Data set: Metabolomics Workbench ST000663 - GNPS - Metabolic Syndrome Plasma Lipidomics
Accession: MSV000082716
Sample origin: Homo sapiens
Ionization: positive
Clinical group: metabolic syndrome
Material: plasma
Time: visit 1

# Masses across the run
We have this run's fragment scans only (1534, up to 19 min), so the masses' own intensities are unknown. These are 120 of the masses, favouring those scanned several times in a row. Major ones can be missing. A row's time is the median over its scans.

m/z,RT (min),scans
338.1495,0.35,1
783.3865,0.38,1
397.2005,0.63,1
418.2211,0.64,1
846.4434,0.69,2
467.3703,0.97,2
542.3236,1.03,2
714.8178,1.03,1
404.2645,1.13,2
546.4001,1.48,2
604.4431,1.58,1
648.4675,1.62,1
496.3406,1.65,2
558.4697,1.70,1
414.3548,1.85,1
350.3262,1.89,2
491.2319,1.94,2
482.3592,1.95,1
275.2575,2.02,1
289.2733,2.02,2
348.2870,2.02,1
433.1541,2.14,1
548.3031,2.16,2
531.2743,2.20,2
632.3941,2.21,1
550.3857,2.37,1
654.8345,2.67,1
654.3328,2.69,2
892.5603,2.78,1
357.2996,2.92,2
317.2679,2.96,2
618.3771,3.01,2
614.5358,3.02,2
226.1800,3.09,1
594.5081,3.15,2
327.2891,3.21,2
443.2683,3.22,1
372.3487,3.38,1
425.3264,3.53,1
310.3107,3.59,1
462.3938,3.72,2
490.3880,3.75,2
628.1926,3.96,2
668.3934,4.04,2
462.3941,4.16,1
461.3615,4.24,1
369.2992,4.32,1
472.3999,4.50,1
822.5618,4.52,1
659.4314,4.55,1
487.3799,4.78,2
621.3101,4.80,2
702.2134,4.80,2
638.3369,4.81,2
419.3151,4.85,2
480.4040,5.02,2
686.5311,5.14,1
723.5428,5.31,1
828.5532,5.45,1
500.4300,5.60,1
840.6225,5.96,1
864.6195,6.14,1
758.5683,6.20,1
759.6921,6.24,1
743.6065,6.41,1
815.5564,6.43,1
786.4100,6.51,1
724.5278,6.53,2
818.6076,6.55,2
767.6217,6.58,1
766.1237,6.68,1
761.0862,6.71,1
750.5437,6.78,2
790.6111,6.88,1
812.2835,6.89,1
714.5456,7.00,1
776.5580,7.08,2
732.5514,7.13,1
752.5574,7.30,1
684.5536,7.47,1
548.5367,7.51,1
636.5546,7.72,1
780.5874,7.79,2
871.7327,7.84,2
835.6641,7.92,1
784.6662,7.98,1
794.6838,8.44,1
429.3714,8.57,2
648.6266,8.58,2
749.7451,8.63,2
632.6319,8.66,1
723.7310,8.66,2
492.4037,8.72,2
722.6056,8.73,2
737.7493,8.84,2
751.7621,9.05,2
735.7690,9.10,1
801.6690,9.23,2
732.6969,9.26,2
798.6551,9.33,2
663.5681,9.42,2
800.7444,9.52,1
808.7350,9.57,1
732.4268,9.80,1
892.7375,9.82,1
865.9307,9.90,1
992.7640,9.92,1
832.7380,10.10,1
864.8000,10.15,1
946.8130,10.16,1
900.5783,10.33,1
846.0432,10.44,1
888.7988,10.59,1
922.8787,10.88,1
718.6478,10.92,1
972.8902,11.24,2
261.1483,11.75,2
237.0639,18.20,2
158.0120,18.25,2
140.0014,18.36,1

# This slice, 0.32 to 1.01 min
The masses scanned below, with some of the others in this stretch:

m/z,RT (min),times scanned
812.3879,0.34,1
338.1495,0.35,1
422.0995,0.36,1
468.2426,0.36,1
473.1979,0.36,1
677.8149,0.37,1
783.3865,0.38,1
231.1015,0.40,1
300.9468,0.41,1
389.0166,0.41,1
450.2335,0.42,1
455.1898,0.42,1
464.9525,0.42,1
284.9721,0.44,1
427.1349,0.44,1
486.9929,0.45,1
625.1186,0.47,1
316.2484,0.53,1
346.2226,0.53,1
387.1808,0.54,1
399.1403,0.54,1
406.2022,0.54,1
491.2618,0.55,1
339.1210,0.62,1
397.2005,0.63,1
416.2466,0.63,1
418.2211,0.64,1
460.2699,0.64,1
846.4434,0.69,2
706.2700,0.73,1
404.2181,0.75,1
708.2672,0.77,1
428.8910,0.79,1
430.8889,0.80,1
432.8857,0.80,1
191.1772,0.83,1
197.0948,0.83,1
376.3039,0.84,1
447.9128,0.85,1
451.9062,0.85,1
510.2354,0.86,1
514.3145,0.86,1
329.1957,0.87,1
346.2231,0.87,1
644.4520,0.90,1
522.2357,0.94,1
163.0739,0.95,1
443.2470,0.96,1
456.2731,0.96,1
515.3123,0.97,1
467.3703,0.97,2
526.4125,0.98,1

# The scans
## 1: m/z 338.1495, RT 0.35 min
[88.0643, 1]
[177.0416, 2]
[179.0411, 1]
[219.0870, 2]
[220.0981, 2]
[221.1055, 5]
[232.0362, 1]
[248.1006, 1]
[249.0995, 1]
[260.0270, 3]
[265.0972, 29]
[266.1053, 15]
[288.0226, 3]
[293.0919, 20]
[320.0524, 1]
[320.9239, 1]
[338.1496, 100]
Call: Level 2: Zolpidem carboxylic acid | C19H19N3O3 | [M+H]+ | n12cc(C)ccc1nc(-c1ccc(C(=O)O)cc1)c2CC(=O)N(C)C. (Organoheterocyclic compounds / Azoles).
Annotated peaks:
  338.1496 C19H20N3O3+ precursor
  293.0919 C17H13N2O3+ loss of C2H7N
  266.1053 C16H14N2O2+•
  265.0972 C16H13N2O2+ (*Cc1c(-c2ccc(C(=O)O)cc2)nc2ccc(C)cn12)
  221.1055 C12H15NO3+•
  220.0981 C12H14NO3+

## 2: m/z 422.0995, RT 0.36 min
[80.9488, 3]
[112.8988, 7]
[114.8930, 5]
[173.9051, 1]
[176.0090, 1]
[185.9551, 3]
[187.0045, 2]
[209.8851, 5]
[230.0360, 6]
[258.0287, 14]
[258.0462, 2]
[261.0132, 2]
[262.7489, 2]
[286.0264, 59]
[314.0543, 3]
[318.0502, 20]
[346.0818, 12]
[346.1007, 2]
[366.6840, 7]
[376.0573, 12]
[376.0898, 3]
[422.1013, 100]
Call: C20H20ClNO7, seen as [M+H]+; assigned to O-Des[2-aminoethyl]-O-carboxymethyl dehydroamlodipine, CCOC(=O)c1c(COCC(=O)O)nc(C)c(C(=O)OC)c1-c1ccccc1Cl. Confidence 0.91. Class: Benzene and substituted derivatives.
Possible structures for C20H20ClNO7 [M+H]+ (probability):
  O-Des[2-aminoethyl]-O-carboxymethyl dehydroamlodipine, CCOC(=O)c1c(COCC(=O)O)nc(C)c(C(=O)OC)c1-c1ccccc1Cl 0.91
  something else 0.09
Annotated peaks:
  422.1013 C20H21ClNO7+ precursor
  376.0573 C18H15ClNO6+ loss of C2H6O
  318.0502 C13H15ClO7+•
  286.0264 C15H9ClNO3+
  258.0287 C11H11ClO5+•
  230.0360 C13H9ClNO+

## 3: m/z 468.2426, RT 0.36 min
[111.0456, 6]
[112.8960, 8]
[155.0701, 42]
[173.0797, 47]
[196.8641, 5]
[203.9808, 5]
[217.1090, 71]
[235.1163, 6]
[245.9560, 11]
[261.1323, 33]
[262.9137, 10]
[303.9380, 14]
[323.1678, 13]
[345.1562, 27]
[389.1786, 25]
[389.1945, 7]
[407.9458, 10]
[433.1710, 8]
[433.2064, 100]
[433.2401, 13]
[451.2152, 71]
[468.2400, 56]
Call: Neutral losses: NH3 to 451.2152, H2O + NH3 to 433.2064.

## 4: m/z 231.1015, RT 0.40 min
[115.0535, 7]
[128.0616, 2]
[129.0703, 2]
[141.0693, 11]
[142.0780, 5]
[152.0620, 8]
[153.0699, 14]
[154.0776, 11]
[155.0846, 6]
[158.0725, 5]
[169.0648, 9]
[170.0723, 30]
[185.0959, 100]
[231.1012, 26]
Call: Ion C14H15O3+, likely [M+H]+ of C14H14O3; structure open. Confidence 0.99. Class: Naphthalenes.
Annotated peaks:
  231.1012 C14H15O3+ precursor
  185.0959 C13H13O+ loss of CH2O2
  170.0723 C12H10O+•
  169.0648 C12H9O+ loss of C2H6O2
  155.0846 C12H11+ loss of C2H4O3
  154.0776 C12H10+•
  153.0699 C12H9+ loss of C2H6O3
  141.0693 C11H9+ loss of C3H6O3
  115.0535 C9H7+

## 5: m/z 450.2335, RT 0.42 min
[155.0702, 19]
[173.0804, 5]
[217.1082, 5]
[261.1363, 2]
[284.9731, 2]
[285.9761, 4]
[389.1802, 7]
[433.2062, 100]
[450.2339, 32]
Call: Likely 1,4,7,14,17,20-hexaoxacyclohexacosane-8,13,21,26-tetrone, O=C1CCCCC(=O)OCCOCCOC(=O)CCCCC(=O)OCCOCCO1 (C20H32O10, [M+NH4]+). Confidence 0.74. Class: Carboxylic acids and derivatives.
Possible structures for C20H32O10 [M+NH4]+ (probability):
  1,4,7,14,17,20-hexaoxacyclohexacosane-8,13,21,26-tetrone, O=C1CCCCC(=O)OCCOCCOC(=O)CCCCC(=O)OCCOCCO1 0.74
  something else 0.26
Annotated peaks:
  450.2339 C20H36NO10+ precursor
  433.2062 C20H33O10+ loss of NH3
  389.1802 C18H29O9+ loss of C2H7NO
  217.1082 C10H17O5+
  173.0804 C8H13O4+
  155.0702 C8H11O3+

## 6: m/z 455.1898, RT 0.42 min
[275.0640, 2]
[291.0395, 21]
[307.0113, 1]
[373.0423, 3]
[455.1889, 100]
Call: Appears at about the same time as scan 5, and together they fit one molecule, C20H32O10, as [M+NH4]+ there and [M+Na]+ here. So this ion is probably C20H32NaO10+.

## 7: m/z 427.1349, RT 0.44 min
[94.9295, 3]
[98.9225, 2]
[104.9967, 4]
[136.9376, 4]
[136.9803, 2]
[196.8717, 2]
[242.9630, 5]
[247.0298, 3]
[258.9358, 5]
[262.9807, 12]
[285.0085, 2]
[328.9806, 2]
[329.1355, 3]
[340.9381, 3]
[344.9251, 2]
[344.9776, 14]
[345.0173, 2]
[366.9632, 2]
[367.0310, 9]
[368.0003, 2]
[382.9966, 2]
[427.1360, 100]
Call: Best ion formula, uncertain: C21H24NaO8+.

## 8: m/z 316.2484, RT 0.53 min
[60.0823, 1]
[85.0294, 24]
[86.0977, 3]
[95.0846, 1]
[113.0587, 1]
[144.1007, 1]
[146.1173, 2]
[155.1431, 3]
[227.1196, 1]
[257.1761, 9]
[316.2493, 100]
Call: [M+H]+ of CAR 10:0, C17H33NO4; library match, given at the level the spectrum supports. (acylcarnitine).
Annotated peaks:
  316.2493 C17H34NO4+ precursor
  257.1761 C14H25O4+ loss of C3H9N
  155.1431 C10H19O+
  85.0294 C4H5O2+

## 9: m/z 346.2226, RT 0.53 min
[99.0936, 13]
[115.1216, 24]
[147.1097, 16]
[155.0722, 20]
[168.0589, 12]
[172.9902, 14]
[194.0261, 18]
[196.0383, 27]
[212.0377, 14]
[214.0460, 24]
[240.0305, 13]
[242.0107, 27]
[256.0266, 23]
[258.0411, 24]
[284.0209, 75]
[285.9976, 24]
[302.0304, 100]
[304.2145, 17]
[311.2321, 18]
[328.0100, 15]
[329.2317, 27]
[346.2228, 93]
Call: Neutral losses: C2H2O to 304.2145.

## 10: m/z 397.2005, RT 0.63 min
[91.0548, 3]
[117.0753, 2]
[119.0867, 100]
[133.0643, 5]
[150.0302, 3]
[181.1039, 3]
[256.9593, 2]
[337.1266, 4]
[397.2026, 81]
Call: Composition C24H29O5+; not identified further. Confidence 0.96.
Possible structures for C24H30O6 [M+H-H2O]+ (probability):
  Dimethyldibenzylidene sorbitol, Cc1ccc(C2OC3COC(c4ccc(C)c(C)c4)OC3C(C(O)CO)O2)cc1C 0.21
  Cc1ccc(C)c(C2OC3COC(c4cc(C)ccc4C)OC3C(C(O)CO)O2)c1 0.07
  something else 0.72
Annotated peaks:
  397.2026 C24H29O5+ precursor
  133.0643 C9H9O+
  119.0867 C9H11+

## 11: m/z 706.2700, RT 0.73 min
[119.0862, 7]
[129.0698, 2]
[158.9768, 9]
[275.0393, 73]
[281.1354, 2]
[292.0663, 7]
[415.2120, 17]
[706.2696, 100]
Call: Fragments with one fitting formula: 119.0862 C9H11+. Tentative formulas, best first: C34H44NO15+ 0.33.

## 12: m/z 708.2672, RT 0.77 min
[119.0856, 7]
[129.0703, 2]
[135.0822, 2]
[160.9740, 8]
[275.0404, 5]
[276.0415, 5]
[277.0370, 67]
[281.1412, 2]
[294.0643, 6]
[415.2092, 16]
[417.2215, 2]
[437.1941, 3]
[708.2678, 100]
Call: Fragments with one fitting formula: 119.0856 C9H11+. Tentative formulas, best first: C34H46NO13S+ 0.19.

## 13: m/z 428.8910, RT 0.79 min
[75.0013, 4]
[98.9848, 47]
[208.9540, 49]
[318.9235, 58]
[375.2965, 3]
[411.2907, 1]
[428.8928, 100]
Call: Ion C9H16Cl6O4P+, likely [M+H]+ of C9H15Cl6O4P; structure open.

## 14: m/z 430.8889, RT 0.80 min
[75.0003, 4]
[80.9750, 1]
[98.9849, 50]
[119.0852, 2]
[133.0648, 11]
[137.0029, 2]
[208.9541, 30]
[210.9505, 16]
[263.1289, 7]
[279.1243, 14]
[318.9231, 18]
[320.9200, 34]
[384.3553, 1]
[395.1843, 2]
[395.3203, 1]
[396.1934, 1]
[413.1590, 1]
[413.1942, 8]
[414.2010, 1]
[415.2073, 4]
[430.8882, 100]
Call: Reads as inorganic or metal-containing ion. Confidence 0.80.

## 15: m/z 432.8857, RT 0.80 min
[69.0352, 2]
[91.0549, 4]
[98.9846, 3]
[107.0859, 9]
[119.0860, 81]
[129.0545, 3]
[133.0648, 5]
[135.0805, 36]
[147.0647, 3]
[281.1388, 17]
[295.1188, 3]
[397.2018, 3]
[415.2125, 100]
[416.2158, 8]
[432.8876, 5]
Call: Fragments with one fitting formula: 119.0860 C9H11+, 107.0859 C8H11+.

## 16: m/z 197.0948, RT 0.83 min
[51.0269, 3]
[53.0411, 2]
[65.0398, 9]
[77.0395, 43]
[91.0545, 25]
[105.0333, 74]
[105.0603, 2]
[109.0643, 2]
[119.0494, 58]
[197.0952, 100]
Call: [M+H]+ of C14H12O. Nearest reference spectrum 1,2-Diphenylethanone, C(=O)(Cc1ccccc1)c1ccccc1; the fit is partial, so an isomer is as likely. The isomer 4-Methylbenzophenone (Cc1ccc(C(=O)c2ccccc2)cc1) fits about as well.
Annotated peaks:
  197.0952 C14H13O+ precursor
  119.0494 C8H7O+ loss of C6H6
  109.0643 C7H9O+ loss of C7H4
  105.0333 C7H5O+ loss of C7H8
  91.0545 C7H7+
  77.0395 C6H5+
  65.0398 C5H5+

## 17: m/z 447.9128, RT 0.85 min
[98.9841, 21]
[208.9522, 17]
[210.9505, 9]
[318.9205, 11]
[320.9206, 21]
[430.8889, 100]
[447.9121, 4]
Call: Reads as inorganic or metal-containing ion. Confidence 0.80.

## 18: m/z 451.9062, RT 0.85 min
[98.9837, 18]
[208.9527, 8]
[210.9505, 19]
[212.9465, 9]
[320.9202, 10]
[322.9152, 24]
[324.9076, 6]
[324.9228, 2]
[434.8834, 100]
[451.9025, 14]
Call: Reads as inorganic or metal-containing ion. Confidence 0.80.

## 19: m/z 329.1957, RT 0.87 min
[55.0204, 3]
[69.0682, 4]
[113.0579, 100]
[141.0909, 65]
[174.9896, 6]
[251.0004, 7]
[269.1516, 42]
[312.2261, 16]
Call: Composition C17H29O6+; not identified further. Another ion of the same compound would help confirm this.

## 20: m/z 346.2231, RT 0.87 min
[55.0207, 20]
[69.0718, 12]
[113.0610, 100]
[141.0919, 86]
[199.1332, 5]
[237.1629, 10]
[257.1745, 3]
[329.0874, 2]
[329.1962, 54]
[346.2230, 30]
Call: Ion C17H32NO6+, likely [M+NH4]+ of C17H28O6; structure open. Confidence 0.96.
Annotated peaks:
  346.2230 C17H32NO6+ precursor
  329.1962 C17H29O6+ loss of NH3
  199.1332 C11H19O3+
  141.0919 C8H13O2+
  113.0610 C6H9O2+

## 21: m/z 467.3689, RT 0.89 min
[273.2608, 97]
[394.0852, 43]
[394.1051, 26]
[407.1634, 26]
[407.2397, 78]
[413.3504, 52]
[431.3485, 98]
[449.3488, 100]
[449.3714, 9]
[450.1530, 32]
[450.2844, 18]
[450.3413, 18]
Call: Best ion formula, uncertain: C28H51O5+. A better scan would help confirm this.

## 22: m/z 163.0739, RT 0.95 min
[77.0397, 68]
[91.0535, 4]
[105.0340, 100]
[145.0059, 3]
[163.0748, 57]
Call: Composition C10H11O2+; not identified further. Confidence 1.00.
Possible structures (probability):
  Allyl benzoate, C=CCOC(=O)c1ccccc1 as [M+H]+ 0.30
  Benzoylacetone, CC(=O)CC(=O)c1ccccc1 as [M+H]+ 0.07
  cyclopropyl benzoate, O=C(OC1CC1)c1ccccc1 as [M+H]+ 0.04
  3-hydroxypropyl benzoate, O=C(OCCCO)c1ccccc1 as [M+H-H2O]+ 0.03
  2-hydroxypropyl benzoate, CC(O)COC(=O)c1ccccc1 as [M+H-H2O]+ 0.03
  something else 0.53
Annotated peaks:
  163.0748 C10H11O2+ precursor
  105.0340 C7H5O+ loss of C3H6O
  91.0535 C7H7+ loss of C3H4O2
  77.0397 C6H5+ loss of C4H6O2

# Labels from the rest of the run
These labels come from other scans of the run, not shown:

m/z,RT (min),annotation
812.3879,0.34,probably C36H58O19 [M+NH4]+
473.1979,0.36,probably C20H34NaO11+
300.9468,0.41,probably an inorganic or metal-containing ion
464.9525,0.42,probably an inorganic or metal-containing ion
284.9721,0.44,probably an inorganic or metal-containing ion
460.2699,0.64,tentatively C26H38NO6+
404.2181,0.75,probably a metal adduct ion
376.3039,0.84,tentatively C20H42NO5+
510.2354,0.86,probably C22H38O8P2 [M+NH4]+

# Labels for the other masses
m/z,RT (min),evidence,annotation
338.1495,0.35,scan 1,"putatively Zolpidem carboxylic acid, C19H19N3O3 [M+H]+"
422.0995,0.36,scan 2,"O-Des[2-aminoethyl]-O-carboxymethyl dehydroamlodipine, C20H20ClNO7 [M+H]+"
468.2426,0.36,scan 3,unassigned
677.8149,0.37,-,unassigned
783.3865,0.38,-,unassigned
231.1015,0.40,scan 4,probably C14H14O3 [M+H]+
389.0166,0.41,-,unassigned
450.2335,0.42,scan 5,"likely 1,4,7,14,17,20-hexaoxacyclohexacosane-8,13,21,26-tetrone, C20H32O10 [M+NH4]+, usually a lab contaminant"
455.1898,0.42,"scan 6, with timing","probably [M+Na]+ of the molecule that gives 450.2335 (C20H32O10), usually a lab contaminant"
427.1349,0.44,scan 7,tentatively C21H24NaO8+
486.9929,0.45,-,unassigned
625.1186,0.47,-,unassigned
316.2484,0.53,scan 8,"putatively CAR 10:0, C17H33NO4 [M+H]+"
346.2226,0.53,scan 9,unassigned
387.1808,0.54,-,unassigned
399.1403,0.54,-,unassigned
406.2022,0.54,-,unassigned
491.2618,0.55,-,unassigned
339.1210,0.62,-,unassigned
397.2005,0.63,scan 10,C24H29O5+
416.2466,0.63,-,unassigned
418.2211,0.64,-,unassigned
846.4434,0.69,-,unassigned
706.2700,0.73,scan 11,unassigned
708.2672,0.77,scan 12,unassigned
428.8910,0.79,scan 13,probably C9H15Cl6O4P [M+H]+
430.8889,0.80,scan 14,probably an inorganic or metal-containing ion
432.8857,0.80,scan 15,unassigned
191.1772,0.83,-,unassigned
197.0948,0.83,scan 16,"tentatively 1,2-Diphenylethanone or an isomer, C14H12O [M+H]+"
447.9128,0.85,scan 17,probably an inorganic or metal-containing ion
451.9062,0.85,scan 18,probably an inorganic or metal-containing ion
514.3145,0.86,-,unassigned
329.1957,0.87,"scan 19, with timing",probably [M+H]+ of the molecule that gives 346.2231 (C17H28O6)
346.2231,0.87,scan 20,probably C17H28O6 [M+NH4]+
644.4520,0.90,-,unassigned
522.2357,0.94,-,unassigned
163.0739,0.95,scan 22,C10H11O2+
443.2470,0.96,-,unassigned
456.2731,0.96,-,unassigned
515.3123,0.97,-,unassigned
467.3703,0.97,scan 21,tentatively C28H51O5+
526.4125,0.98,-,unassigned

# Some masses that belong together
- At 0.42 min, 2 masses probably come from one molecule, likely 1,4,7,14,17,20-hexaoxacyclohexacosane-8,13,21,26-tetrone (C20H32O10), usually a lab contaminant: 450.2335 [M+NH4]+ and 455.1898 [M+Na]+.
- At 0.87 min, 2 masses probably come from one molecule, C17H28O6: 346.2231 [M+NH4]+ and 329.1957 [M+H]+.